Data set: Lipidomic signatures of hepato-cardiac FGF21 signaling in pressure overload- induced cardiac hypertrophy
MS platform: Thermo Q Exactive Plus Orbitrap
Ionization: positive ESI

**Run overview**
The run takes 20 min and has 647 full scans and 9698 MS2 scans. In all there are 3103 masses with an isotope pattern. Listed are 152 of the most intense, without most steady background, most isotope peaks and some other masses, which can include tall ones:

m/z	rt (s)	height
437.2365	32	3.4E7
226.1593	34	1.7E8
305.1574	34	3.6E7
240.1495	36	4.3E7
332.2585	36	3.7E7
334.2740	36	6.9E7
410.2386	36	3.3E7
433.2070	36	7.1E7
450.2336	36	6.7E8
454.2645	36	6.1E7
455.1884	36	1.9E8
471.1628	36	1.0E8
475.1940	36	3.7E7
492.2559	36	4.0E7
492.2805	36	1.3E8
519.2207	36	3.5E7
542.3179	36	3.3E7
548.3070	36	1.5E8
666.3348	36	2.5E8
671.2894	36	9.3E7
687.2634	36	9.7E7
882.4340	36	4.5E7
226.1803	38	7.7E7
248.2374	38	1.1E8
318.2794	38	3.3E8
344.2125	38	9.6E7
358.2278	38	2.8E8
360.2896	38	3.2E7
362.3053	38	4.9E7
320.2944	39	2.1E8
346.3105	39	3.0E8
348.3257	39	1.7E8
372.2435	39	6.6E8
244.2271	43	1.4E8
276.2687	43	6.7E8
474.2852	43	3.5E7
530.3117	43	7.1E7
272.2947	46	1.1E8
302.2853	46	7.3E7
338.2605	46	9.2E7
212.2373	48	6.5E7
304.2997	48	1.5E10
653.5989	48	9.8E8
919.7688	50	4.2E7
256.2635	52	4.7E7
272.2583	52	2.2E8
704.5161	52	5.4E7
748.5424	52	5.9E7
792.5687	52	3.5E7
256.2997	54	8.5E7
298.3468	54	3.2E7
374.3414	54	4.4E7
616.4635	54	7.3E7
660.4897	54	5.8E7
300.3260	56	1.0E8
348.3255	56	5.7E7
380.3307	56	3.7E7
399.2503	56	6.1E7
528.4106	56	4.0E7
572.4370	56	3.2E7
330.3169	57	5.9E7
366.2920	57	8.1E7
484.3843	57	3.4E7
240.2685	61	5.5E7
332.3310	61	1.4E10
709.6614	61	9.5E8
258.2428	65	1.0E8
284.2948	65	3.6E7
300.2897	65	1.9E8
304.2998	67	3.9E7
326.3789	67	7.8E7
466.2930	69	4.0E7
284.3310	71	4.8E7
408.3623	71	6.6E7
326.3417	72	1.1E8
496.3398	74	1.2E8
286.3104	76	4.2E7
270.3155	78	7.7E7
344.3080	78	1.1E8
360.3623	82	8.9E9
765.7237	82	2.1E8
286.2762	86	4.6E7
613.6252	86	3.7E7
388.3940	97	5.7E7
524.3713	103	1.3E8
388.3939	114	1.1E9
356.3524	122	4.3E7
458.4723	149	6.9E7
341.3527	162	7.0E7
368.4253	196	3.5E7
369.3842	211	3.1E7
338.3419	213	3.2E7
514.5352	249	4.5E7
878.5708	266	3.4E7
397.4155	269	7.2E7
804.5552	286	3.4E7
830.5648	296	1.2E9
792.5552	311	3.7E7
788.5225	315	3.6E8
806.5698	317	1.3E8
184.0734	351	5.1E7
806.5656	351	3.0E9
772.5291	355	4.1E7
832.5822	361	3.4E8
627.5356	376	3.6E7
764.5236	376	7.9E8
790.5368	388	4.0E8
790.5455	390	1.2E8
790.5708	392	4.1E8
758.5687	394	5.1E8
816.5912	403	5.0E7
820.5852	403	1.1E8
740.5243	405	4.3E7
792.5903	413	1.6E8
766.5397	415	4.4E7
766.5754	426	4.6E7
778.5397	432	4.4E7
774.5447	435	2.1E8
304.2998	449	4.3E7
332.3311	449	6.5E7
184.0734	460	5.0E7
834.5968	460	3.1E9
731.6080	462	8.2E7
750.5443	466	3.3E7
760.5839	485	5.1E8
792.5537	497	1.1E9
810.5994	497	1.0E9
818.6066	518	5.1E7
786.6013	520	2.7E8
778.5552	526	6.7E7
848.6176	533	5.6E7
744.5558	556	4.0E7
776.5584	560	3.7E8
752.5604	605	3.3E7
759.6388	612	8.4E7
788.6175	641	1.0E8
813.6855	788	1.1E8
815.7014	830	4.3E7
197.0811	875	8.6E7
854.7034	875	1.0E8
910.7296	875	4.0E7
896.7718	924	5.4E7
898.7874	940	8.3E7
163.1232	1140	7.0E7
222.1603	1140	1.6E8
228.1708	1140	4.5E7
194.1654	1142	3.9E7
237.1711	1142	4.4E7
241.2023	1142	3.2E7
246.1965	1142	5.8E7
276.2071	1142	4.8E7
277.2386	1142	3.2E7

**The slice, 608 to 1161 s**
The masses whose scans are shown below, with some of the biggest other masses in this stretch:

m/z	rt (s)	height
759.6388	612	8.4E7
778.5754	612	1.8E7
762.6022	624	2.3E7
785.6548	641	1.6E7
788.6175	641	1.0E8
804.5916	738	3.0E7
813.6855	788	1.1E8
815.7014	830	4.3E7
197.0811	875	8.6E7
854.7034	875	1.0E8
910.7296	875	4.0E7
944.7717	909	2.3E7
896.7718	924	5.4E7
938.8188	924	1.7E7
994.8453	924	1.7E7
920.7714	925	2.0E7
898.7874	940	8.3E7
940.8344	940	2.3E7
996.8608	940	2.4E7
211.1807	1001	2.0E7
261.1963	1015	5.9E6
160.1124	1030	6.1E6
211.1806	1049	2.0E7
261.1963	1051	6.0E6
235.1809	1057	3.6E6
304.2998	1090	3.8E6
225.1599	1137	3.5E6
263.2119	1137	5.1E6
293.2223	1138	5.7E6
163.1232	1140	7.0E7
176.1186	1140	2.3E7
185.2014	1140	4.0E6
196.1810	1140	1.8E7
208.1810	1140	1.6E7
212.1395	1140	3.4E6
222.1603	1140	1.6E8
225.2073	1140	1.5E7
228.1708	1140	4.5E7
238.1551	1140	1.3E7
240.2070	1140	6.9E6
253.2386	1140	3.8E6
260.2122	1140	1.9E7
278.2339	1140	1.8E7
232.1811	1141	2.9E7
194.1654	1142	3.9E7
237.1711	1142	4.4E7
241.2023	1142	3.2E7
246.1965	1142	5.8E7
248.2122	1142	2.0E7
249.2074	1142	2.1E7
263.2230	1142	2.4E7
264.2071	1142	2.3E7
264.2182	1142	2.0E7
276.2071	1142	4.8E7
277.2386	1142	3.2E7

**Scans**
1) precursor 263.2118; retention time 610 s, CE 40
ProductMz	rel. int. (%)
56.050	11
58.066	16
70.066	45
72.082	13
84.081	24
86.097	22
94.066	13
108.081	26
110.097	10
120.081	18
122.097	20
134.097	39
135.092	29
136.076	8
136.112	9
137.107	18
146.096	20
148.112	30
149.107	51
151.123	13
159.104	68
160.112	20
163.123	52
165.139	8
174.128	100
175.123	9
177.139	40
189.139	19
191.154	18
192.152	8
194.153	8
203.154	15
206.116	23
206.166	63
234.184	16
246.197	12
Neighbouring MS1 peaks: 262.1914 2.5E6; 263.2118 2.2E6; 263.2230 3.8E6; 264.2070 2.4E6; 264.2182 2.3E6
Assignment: By mass alone: 174.128 C12H16N+, 163.123 C10H15N2+, 160.112 C11H14N+, 151.123 C9H15N2+, 149.107 C9H13N2+, 148.112 C10H14N+, 137.107 C8H13N2+, 120.081 C8H10N+, 110.097 C7H12N+, 108.081 C7H10N+, 94.066 C6H8N+, 86.097 C5H12N+, 84.081 C5H10N+, 72.082 C4H10N+, 70.066 C4H8N+, 58.066 C3H8N+, 56.050 C3H6N+. Often a marker: 120.081 (phenylalanine immonium), 86.097 (leucine or isoleucine immonium), 84.081 (lysine or pipecolate immonium); isomers are possible. The spectrum may be mixed.

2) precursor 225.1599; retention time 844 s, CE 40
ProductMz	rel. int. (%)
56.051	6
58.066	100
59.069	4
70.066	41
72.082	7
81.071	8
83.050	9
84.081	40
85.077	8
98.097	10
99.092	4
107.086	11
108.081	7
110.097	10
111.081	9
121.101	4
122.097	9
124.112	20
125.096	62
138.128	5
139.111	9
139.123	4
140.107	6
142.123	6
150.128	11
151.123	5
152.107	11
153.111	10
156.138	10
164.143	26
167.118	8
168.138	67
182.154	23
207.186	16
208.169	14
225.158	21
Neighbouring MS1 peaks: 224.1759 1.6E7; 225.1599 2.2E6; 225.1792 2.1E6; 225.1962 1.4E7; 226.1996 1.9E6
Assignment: Ion formula C12H21N2O2+; adduct and structure open. This ion alone may not settle the call. Confidence 0.96.
Assigned peaks:
56.051 = C3H6N+
58.066 = C3H8N+
70.066 = C4H8N+
72.082 = C4H10N+
81.071 = C6H9+
83.050 = C5H7O+
84.081 = C5H10N+
85.077 = C4H9N2+
98.097 = C6H12N+
99.092 = C5H11N2+
107.086 = C8H11+
108.081 = C7H10N+
110.097 = C7H12N+
111.081 = C7H11O+
121.101 = C9H13+
124.112 = C8H14N+
125.096 = C8H13O+
138.128 = C9H16N+ (loss of C3H5NO2)
140.107 = C8H14NO+ (loss of C4H7NO)
142.123 = C8H16NO+ (loss of C4H5NO)
150.128 = C10H16N+ (loss of C2H5NO2)
152.107 = C9H14NO+ (loss of C3H7NO)
156.138 = C9H18NO+ (loss of C3H3NO)
164.143 = C11H18N+ (loss of CH3NO2)
168.138 = C10H18NO+ (loss of C2H3NO)
182.154 = C11H20NO+ (loss of HNCO)

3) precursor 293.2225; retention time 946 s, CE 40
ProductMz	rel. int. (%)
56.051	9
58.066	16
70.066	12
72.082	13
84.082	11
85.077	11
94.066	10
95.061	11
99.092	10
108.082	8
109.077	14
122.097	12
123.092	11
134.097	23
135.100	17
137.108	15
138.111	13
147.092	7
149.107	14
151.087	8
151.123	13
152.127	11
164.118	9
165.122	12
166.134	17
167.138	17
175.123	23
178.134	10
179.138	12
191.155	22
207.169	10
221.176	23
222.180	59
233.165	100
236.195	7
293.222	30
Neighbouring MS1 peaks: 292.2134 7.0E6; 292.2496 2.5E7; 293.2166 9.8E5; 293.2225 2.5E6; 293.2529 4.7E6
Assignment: By mass alone: 151.123 C9H15N2+, 149.107 C9H13N2+, 137.108 C8H13N2+, 123.092 C7H11N2+, 109.077 C6H9N2+, 108.082 C7H10N+, 99.092 C5H11N2+, 95.061 C5H7N2+, 94.066 C6H8N+, 85.077 C4H9N2+, 84.082 C5H10N+, 72.082 C4H10N+, 70.066 C4H8N+, 58.066 C3H8N+, 56.051 C3H6N+. The spectrum may be mixed.

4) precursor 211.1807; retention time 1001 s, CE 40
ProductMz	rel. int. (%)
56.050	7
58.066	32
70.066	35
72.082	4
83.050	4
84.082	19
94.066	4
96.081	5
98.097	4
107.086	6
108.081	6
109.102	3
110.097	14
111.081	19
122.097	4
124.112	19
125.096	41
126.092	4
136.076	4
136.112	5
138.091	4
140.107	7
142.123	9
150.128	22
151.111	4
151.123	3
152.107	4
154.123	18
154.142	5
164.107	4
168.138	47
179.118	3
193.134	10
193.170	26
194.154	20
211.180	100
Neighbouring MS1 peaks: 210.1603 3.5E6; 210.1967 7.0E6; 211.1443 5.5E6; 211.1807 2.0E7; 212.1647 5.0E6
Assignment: Ion C12H23N2O+, likely [M+H]+ of C12H22N2O; structure open. Confidence 0.75.
Assigned peaks:
56.050 = C3H6N+
58.066 = C3H8N+
70.066 = C4H8N+
72.082 = C4H10N+
83.050 = C5H7O+
84.082 = C5H10N+
94.066 = C6H8N+
96.081 = C6H10N+
98.097 = C6H12N+
107.086 = C8H11+
108.081 = C7H10N+
109.102 = C8H13+
110.097 = C7H12N+
111.081 = C7H11O+
124.112 = C8H14N+ (loss of C4H9NO)
125.096 = C8H13O+ (loss of C4H10N2)
126.092 = C7H12NO+ (loss of C5H11N)
136.112 = C9H14N+ (loss of C3H9NO)
138.091 = C8H12NO+ (loss of C4H11N)
140.107 = C8H14NO+ (loss of C4H9N)
142.123 = C8H16NO+ (loss of C4H7N)
150.128 = C10H16N+ (loss of C2H7NO)
151.123 = C9H15N2+ (loss of C3H8O)
152.107 = C9H14NO+ (loss of C3H9N)
154.123 = C9H16NO+ (loss of C3H7N)
168.138 = C10H18NO+ (loss of C2H5N)
193.170 = C12H21N2+ (loss of H2O)
194.154 = C12H20NO+ (loss of NH3)
211.180 = C12H23N2O+ precursor

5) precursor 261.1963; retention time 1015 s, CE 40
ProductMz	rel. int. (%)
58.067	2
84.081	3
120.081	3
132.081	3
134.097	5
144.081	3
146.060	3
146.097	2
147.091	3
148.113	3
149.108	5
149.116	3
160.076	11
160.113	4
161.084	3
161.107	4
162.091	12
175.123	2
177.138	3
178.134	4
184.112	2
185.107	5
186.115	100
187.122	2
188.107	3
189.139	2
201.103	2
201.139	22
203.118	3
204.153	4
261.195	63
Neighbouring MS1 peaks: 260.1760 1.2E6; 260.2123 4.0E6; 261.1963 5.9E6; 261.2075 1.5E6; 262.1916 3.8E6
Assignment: No annotation.

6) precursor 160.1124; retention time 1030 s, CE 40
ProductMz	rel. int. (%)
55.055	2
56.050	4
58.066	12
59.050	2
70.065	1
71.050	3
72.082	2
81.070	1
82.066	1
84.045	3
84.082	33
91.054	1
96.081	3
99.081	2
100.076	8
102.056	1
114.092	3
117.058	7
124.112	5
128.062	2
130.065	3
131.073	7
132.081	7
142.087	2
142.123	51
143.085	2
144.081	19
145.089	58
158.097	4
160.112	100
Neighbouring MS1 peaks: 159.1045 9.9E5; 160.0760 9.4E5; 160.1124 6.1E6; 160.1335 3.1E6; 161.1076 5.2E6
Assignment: Ion formula C11H14N+; adduct and structure open. Confidence 0.96.
Assigned peaks:
56.050 = C3H6N+
58.066 = C3H8N+
84.082 = C5H10N+ (loss of C6H4)
96.081 = C6H10N+ (loss of C5H4)
117.058 = C8H7N+•
130.065 = C9H8N+ (loss of C2H6)
131.073 = C9H9N+•
132.081 = C9H10N+ (loss of C2H4)
144.081 = C10H10N+ (loss of CH4)
145.089 = C10H11N+•
160.112 = C11H14N+ precursor

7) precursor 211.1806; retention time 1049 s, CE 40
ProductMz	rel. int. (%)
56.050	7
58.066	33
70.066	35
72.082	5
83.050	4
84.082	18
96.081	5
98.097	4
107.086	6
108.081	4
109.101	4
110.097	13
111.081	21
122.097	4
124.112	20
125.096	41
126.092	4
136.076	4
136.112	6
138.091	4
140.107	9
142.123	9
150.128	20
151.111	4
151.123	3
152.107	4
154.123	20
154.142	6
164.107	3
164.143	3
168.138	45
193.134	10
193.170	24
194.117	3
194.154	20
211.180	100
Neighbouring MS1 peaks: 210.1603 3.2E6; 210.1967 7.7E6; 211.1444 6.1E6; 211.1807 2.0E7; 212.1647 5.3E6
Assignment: Ion C12H23N2O+, likely [M+H]+ of C12H22N2O; structure open. Confidence 0.75.
Assigned peaks:
56.050 = C3H6N+
58.066 = C3H8N+
70.066 = C4H8N+
72.082 = C4H10N+
83.050 = C5H7O+
84.082 = C5H10N+
96.081 = C6H10N+
98.097 = C6H12N+
107.086 = C8H11+
108.081 = C7H10N+
109.101 = C8H13+
110.097 = C7H12N+
111.081 = C7H11O+
124.112 = C8H14N+ (loss of C4H9NO)
125.096 = C8H13O+ (loss of C4H10N2)
126.092 = C7H12NO+ (loss of C5H11N)
136.112 = C9H14N+ (loss of C3H9NO)
138.091 = C8H12NO+ (loss of C4H11N)
140.107 = C8H14NO+ (loss of C4H9N)
142.123 = C8H16NO+ (loss of C4H7N)
150.128 = C10H16N+ (loss of C2H7NO)
151.123 = C9H15N2+ (loss of C3H8O)
152.107 = C9H14NO+ (loss of C3H9N)
154.123 = C9H16NO+ (loss of C3H7N)
164.143 = C11H18N+ (loss of CH5NO)
168.138 = C10H18NO+ (loss of C2H5N)
193.170 = C12H21N2+ (loss of H2O)
194.154 = C12H20NO+ (loss of NH3)
211.180 = C12H23N2O+ precursor

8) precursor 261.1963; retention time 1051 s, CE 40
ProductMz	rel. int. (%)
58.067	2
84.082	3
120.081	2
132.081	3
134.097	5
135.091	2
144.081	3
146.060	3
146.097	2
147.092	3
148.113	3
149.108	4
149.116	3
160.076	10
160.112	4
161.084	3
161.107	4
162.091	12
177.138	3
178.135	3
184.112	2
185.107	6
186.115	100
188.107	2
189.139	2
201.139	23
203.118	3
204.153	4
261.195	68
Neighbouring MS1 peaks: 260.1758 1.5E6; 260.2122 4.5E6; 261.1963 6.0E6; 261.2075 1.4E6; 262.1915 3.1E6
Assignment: Unknown.

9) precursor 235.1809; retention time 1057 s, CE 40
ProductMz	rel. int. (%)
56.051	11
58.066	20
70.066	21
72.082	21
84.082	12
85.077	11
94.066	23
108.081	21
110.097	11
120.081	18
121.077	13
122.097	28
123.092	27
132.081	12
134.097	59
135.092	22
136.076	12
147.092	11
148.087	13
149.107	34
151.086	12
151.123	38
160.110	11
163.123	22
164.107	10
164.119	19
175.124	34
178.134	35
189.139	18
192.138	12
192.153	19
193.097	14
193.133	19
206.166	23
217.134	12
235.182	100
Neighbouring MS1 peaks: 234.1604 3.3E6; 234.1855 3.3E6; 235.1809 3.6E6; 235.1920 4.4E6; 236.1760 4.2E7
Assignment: Ion formula C14H23N2O+; adduct and structure open. This ion alone may not settle the call. Confidence 0.90.
Assigned peaks:
56.051 = C3H6N+
58.066 = C3H8N+
70.066 = C4H8N+
72.082 = C4H10N+
84.082 = C5H10N+
85.077 = C4H9N2+
94.066 = C6H8N+
108.081 = C7H10N+
110.097 = C7H12N+
120.081 = C8H10N+
121.077 = C7H9N2+
123.092 = C7H11N2+
132.081 = C9H10N+
136.076 = C8H10NO+ (loss of C6H13N)
147.092 = C9H11N2+ (loss of C5H12O)
149.107 = C9H13N2+ (loss of C5H10O)
151.123 = C9H15N2+ (loss of C5H8O)
163.123 = C10H15N2+ (loss of C4H8O)
164.107 = C10H14NO+ (loss of C4H9N)
175.124 = C11H15N2+ (loss of C3H8O)
189.139 = C12H17N2+ (loss of C2H6O)
192.153 = C13H20O+•
235.182 = C14H23N2O+ precursor

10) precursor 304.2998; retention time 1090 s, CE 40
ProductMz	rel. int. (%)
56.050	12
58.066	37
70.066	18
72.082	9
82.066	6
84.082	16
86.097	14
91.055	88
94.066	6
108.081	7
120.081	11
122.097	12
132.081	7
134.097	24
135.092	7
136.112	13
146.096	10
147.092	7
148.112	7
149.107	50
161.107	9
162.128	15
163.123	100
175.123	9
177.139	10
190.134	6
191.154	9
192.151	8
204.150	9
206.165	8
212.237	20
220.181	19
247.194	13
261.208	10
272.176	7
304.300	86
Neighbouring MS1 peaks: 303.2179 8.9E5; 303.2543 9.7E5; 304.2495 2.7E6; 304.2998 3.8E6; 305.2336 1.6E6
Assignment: Tentative composition C21H38N+. Confidence 0.56. The spectrum may be mixed.
Assigned peaks:
56.050 = C3H6N+
58.066 = C3H8N+
70.066 = C4H8N+
72.082 = C4H10N+
82.066 = C5H8N+
84.082 = C5H10N+
86.097 = C5H12N+
91.055 = C7H7+
94.066 = C6H8N+
108.081 = C7H10N+
120.081 = C8H10N+
136.112 = C9H14N+
148.112 = C10H14N+
162.128 = C11H16N+
304.300 = C21H38N+ precursor

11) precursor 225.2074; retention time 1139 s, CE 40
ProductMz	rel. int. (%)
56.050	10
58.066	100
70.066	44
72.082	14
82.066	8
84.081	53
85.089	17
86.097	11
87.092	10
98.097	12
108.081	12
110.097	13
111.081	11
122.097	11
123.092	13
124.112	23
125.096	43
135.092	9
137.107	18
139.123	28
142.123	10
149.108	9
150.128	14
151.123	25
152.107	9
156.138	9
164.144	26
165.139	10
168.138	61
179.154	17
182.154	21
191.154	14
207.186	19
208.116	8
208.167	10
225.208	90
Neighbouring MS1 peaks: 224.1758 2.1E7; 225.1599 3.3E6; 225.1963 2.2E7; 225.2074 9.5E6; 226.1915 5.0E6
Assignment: Ion formula C12H25N4+; adduct and structure open. This ion alone may not settle the call. Confidence 0.90.
Assigned peaks:
56.050 = C3H6N+
58.066 = C3H8N+
70.066 = C4H8N+
72.082 = C4H10N+
82.066 = C5H8N+
84.081 = C5H10N+
86.097 = C5H12N+
87.092 = C4H11N2+
98.097 = C6H12N+
108.081 = C7H10N+
110.097 = C7H12N+
123.092 = C7H11N2+
124.112 = C8H14N+
137.107 = C8H13N2+ (loss of C4H12N2)
139.123 = C8H15N2+ (loss of C4H10N2)
150.128 = C10H16N+ (loss of C2H9N3)
151.123 = C9H15N2+ (loss of C3H10N2)
164.144 = C11H18N+ (loss of CH7N3)
165.139 = C10H17N2+ (loss of C2H8N2)
179.154 = C11H19N2+ (loss of CH6N2)
225.208 = C12H25N4+ precursor

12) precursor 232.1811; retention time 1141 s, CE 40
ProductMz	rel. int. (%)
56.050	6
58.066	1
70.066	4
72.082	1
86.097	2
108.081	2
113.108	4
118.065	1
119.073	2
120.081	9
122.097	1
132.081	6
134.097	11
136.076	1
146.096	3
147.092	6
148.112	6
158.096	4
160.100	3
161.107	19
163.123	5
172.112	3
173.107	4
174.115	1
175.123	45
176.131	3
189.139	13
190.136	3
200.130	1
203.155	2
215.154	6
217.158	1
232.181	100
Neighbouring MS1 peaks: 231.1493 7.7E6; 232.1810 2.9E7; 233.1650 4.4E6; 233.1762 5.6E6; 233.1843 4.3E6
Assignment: Ion formula C14H22N3+; adduct and structure open. This ion alone may not settle the call. Confidence 0.97.
Assigned peaks:
56.050 = C3H6N+
70.066 = C4H8N+
108.081 = C7H10N+
113.108 = C6H13N2+
120.081 = C8H10N+
132.081 = C9H10N+
146.096 = C10H12N+ (loss of C4H10N2)
147.092 = C9H11N2+ (loss of C5H11N)
148.112 = C10H14N+ (loss of C4H8N2)
158.096 = C11H12N+ (loss of C3H10N2)
161.107 = C10H13N2+ (loss of C4H9N)
163.123 = C10H15N2+ (loss of C4H7N)
172.112 = C12H14N+ (loss of C2H8N2)
173.107 = C11H13N2+ (loss of C3H9N)
175.123 = C11H15N2+ (loss of C3H7N)
189.139 = C12H17N2+ (loss of C2H5N)
190.136 = C11H16N3+ (loss of C3H6)
203.155 = C13H19N2+ (loss of CH3N)
232.181 = C14H22N3+ precursor

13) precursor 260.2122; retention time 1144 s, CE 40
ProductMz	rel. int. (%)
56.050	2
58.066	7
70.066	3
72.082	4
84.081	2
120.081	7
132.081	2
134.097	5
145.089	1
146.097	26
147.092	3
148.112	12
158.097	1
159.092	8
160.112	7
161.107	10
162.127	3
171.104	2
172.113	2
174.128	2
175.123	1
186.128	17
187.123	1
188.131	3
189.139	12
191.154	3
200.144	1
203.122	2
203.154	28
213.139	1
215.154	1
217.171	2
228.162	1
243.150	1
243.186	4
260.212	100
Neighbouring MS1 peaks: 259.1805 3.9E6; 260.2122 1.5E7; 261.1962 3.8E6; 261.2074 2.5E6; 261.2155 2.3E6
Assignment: Ion formula C16H26N3+; adduct and structure open. This ion alone may not settle the call. Confidence 0.94.
Assigned peaks:
56.050 = C3H6N+
58.066 = C3H8N+
70.066 = C4H8N+
72.082 = C4H10N+
84.081 = C5H10N+
120.081 = C8H10N+
132.081 = C9H10N+
146.097 = C10H12N+
147.092 = C9H11N2+
148.112 = C10H14N+
158.097 = C11H12N+
159.092 = C10H11N2+
160.112 = C11H14N+
161.107 = C10H13N2+ (loss of C6H13N)
172.113 = C12H14N+ (loss of C4H12N2)
174.128 = C12H16N+ (loss of C4H10N2)
186.128 = C13H16N+ (loss of C3H10N2)
189.139 = C12H17N2+ (loss of C4H9N)
200.144 = C14H18N+ (loss of C2H8N2)
203.154 = C13H19N2+ (loss of C3H7N)
217.171 = C14H21N2+ (loss of C2H5N)
243.186 = C16H23N2+ (loss of NH3)
260.212 = C16H26N3+ precursor

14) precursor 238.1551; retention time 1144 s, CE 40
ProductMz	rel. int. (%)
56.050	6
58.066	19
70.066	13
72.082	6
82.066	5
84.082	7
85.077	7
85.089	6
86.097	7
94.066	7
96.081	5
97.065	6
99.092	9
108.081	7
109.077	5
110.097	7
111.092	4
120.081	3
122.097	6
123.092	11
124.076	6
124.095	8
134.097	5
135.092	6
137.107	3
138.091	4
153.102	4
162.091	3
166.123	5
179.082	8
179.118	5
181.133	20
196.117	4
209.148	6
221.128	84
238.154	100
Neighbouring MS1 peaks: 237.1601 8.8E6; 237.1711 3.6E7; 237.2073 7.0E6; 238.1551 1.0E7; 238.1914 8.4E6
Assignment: Mass differences fit NH3 to 221.128. Candidate ion formulas, none certain: C12H20N3O2+ 0.96. If right, neutral C12H19N3O2, [M+H]+. Assuming C12H20N3O2+: peaks explained: 221.128 C12H17N2O2+, 179.118 C10H15N2O+, 179.082 C9H11N2O2+, 166.123 C10H16NO+, 162.091 C10H12NO+, 138.091 C8H12NO+, 137.107 C8H13N2+, 124.076 C7H10NO+, 123.092 C7H11N2+, 120.081 C8H10N+, 111.092 C6H11N2+, 110.097 C7H12N+, 109.077 C6H9N2+, 108.081 C7H10N+, 99.092 C5H11N2+, 97.065 C6H9O+, 96.081 C6H10N+, 94.066 C6H8N+, 86.097 C5H12N+, 85.077 C4H9N2+, 84.082 C5H10N+, 82.066 C5H8N+, 72.082 C4H10N+, 70.066 C4H8N+, 58.066 C3H8N+, 56.050 C3H6N+. The spectrum may be mixed.

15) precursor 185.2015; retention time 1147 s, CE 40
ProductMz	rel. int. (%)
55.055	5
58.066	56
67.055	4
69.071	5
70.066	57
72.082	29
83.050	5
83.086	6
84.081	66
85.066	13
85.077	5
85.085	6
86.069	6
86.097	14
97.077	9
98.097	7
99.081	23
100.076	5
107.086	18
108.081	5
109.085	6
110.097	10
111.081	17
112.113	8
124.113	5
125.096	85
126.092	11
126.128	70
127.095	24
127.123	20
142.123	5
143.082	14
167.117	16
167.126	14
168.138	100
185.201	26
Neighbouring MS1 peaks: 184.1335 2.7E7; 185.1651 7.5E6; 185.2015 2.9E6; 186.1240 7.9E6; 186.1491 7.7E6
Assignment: Mass differences fit C3H9N to 126.128. By mass alone: 127.123 C7H15N2+, 126.128 C8H16N+, 112.113 C7H14N+, 98.097 C6H12N+, 86.097 C5H12N+, 84.081 C5H10N+, 83.086 C6H11+, 72.082 C4H10N+, 70.066 C4H8N+, 58.066 C3H8N+. Often a marker: 84.081 (lysine or pipecolate immonium), 70.066 (proline immonium); isomers are possible. The spectrum may be mixed.

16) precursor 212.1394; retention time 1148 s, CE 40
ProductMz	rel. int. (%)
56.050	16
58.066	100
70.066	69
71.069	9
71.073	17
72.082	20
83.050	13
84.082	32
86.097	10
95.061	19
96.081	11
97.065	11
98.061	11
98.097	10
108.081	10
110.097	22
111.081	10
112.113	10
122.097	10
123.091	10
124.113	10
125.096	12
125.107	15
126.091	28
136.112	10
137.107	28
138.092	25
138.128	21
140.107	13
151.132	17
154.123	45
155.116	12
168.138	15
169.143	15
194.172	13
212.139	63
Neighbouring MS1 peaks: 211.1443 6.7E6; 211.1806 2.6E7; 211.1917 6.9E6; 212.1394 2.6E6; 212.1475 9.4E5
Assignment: Tentative composition C10H18N3O2+. This ion alone may not settle the call. Confidence 0.88. The spectrum may be mixed.
Assigned peaks:
56.050 = C3H6N+
58.066 = C3H8N+
70.066 = C4H8N+
72.082 = C4H10N+
83.050 = C5H7O+
84.082 = C5H10N+
86.097 = C5H12N+
95.061 = C5H7N2+
96.081 = C6H10N+
97.065 = C6H9O+
98.061 = C5H8NO+
98.097 = C6H12N+
108.081 = C7H10N+
110.097 = C7H12N+
111.081 = C7H11O+
112.113 = C7H14N+
123.091 = C7H11N2+ (loss of C3H7NO2)
124.113 = C8H14N+ (loss of C2H4N2O2)
125.096 = C8H13O+ (loss of C2H5N3O)
125.107 = C7H13N2+ (loss of C3H5NO2)
126.091 = C7H12NO+ (loss of C3H6N2O)
136.112 = C9H14N+ (loss of CH4N2O2)
137.107 = C8H13N2+ (loss of C2H5NO2)
138.092 = C8H12NO+ (loss of C2H6N2O)
138.128 = C9H16N+ (loss of CH2N2O2)
140.107 = C8H14NO+ (loss of C2H4N2O)
154.123 = C9H16NO+ (loss of CH2N2O)
212.139 = C10H18N3O2+ precursor

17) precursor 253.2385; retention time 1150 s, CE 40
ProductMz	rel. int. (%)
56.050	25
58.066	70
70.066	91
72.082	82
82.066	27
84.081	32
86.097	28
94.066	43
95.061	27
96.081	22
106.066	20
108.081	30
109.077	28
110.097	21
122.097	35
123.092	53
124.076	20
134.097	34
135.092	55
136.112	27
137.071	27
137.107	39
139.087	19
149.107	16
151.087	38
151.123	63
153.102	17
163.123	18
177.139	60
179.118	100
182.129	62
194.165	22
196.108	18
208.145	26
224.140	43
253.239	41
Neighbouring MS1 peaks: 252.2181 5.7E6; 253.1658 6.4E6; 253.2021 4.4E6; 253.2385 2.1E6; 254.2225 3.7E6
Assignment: By mass alone: 151.123 C9H15N2+, 137.107 C8H13N2+, 136.112 C9H14N+, 123.092 C7H11N2+, 110.097 C7H12N+, 109.077 C6H9N2+, 108.081 C7H10N+, 96.081 C6H10N+, 95.061 C5H7N2+, 94.066 C6H8N+, 86.097 C5H12N+, 84.081 C5H10N+, 82.066 C5H8N+, 72.082 C4H10N+, 70.066 C4H8N+, 58.066 C3H8N+, 56.050 C3H6N+. Often a marker: 86.097 (leucine or isoleucine immonium), 84.081 (lysine or pipecolate immonium), 70.066 (proline immonium); isomers are possible. The spectrum may be mixed.

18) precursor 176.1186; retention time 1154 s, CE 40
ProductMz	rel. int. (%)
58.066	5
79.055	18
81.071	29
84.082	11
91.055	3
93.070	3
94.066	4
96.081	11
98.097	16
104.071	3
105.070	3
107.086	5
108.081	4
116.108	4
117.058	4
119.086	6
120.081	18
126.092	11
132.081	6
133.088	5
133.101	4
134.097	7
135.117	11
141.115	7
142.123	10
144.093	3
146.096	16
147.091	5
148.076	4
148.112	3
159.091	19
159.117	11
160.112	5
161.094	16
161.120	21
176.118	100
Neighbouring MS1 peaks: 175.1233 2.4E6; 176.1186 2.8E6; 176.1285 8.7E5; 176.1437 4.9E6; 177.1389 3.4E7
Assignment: By mass alone: 148.112 C10H14N+, 146.096 C10H12N+, 135.117 C10H15+, 132.081 C9H10N+, 120.081 C8H10N+, 119.086 C9H11+, 108.081 C7H10N+, 107.086 C8H11+, 105.070 C8H9+, 96.081 C6H10N+, 94.066 C6H8N+, 93.070 C7H9+, 91.055 C7H7+, 81.071 C6H9+, 79.055 C6H7+, 58.066 C3H8N+. Often a marker: 120.081 (phenylalanine immonium); isomers are possible. The spectrum may be mixed.

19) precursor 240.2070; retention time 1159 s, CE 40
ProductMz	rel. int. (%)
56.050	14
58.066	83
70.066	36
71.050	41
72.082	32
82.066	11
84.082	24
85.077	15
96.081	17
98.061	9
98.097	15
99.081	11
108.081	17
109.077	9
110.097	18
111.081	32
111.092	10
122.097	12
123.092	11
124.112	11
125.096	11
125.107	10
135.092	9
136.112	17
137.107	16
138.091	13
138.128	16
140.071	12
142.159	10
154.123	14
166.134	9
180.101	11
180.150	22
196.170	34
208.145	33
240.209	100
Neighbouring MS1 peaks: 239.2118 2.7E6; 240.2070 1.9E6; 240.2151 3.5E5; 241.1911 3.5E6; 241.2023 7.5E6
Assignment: By mass alone: 142.159 C9H20N+, 138.128 C9H16N+, 137.107 C8H13N2+, 136.112 C9H14N+, 124.112 C8H14N+, 123.092 C7H11N2+, 111.092 C6H11N2+, 110.097 C7H12N+, 109.077 C6H9N2+, 108.081 C7H10N+, 98.097 C6H12N+, 96.081 C6H10N+, 85.077 C4H9N2+, 84.082 C5H10N+, 82.066 C5H8N+, 72.082 C4H10N+, 71.050 C4H7O+, 70.066 C4H8N+, 58.066 C3H8N+, 56.050 C3H6N+. Often a marker: 84.082 (lysine or pipecolate immonium), 70.066 (proline immonium); isomers are possible. Candidate ion formulas, none certain: C13H26N3O+ 0.45. The spectrum may be mixed.

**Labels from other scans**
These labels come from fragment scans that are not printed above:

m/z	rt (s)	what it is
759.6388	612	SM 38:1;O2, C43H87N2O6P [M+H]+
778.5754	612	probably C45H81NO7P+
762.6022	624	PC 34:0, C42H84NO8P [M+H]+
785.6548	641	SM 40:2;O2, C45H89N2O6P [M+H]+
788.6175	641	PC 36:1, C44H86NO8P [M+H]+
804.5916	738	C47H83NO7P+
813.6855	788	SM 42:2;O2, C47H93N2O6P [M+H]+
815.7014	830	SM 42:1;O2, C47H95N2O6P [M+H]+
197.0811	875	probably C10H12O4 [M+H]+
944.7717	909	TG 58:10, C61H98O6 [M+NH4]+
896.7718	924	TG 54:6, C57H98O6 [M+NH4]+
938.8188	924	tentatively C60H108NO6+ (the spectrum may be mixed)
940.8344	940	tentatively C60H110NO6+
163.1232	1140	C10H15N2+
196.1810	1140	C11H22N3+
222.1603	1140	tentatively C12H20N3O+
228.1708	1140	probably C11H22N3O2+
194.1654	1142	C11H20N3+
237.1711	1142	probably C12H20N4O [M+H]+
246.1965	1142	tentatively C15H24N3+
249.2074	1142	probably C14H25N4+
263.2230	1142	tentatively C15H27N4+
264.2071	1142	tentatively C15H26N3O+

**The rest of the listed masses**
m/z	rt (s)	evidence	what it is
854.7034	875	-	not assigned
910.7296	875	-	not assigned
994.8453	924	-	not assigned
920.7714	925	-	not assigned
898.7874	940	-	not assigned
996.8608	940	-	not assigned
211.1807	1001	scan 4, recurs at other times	probably C12H22N2O [M+H]+ (perhaps background, or a peak's tail)
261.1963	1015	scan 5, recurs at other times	not assigned (perhaps background, or a peak's tail)
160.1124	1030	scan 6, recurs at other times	C11H14N+ (perhaps background, or a peak's tail)
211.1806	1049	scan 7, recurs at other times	probably C12H22N2O [M+H]+ (perhaps background, or a peak's tail)
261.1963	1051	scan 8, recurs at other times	not assigned (perhaps background, or a peak's tail)
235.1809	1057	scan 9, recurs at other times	probably C14H23N2O+ (perhaps background, or a peak's tail)
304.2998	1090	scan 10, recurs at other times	tentatively C21H38N+ (the spectrum may be mixed) (perhaps background, or a peak's tail)
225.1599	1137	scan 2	probably C12H21N2O2+
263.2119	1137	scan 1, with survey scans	probably an isotope peak of 260.2122
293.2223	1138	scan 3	not assigned
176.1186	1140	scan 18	not assigned
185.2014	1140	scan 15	not assigned
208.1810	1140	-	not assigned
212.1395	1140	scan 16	tentatively C10H18N3O2+ (the spectrum may be mixed)
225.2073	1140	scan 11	probably C12H25N4+
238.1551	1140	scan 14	not assigned
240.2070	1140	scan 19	not assigned
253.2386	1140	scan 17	not assigned
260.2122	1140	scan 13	probably C16H26N3+
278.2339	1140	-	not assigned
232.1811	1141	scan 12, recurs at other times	probably C14H22N3+ (perhaps background, or a peak's tail)
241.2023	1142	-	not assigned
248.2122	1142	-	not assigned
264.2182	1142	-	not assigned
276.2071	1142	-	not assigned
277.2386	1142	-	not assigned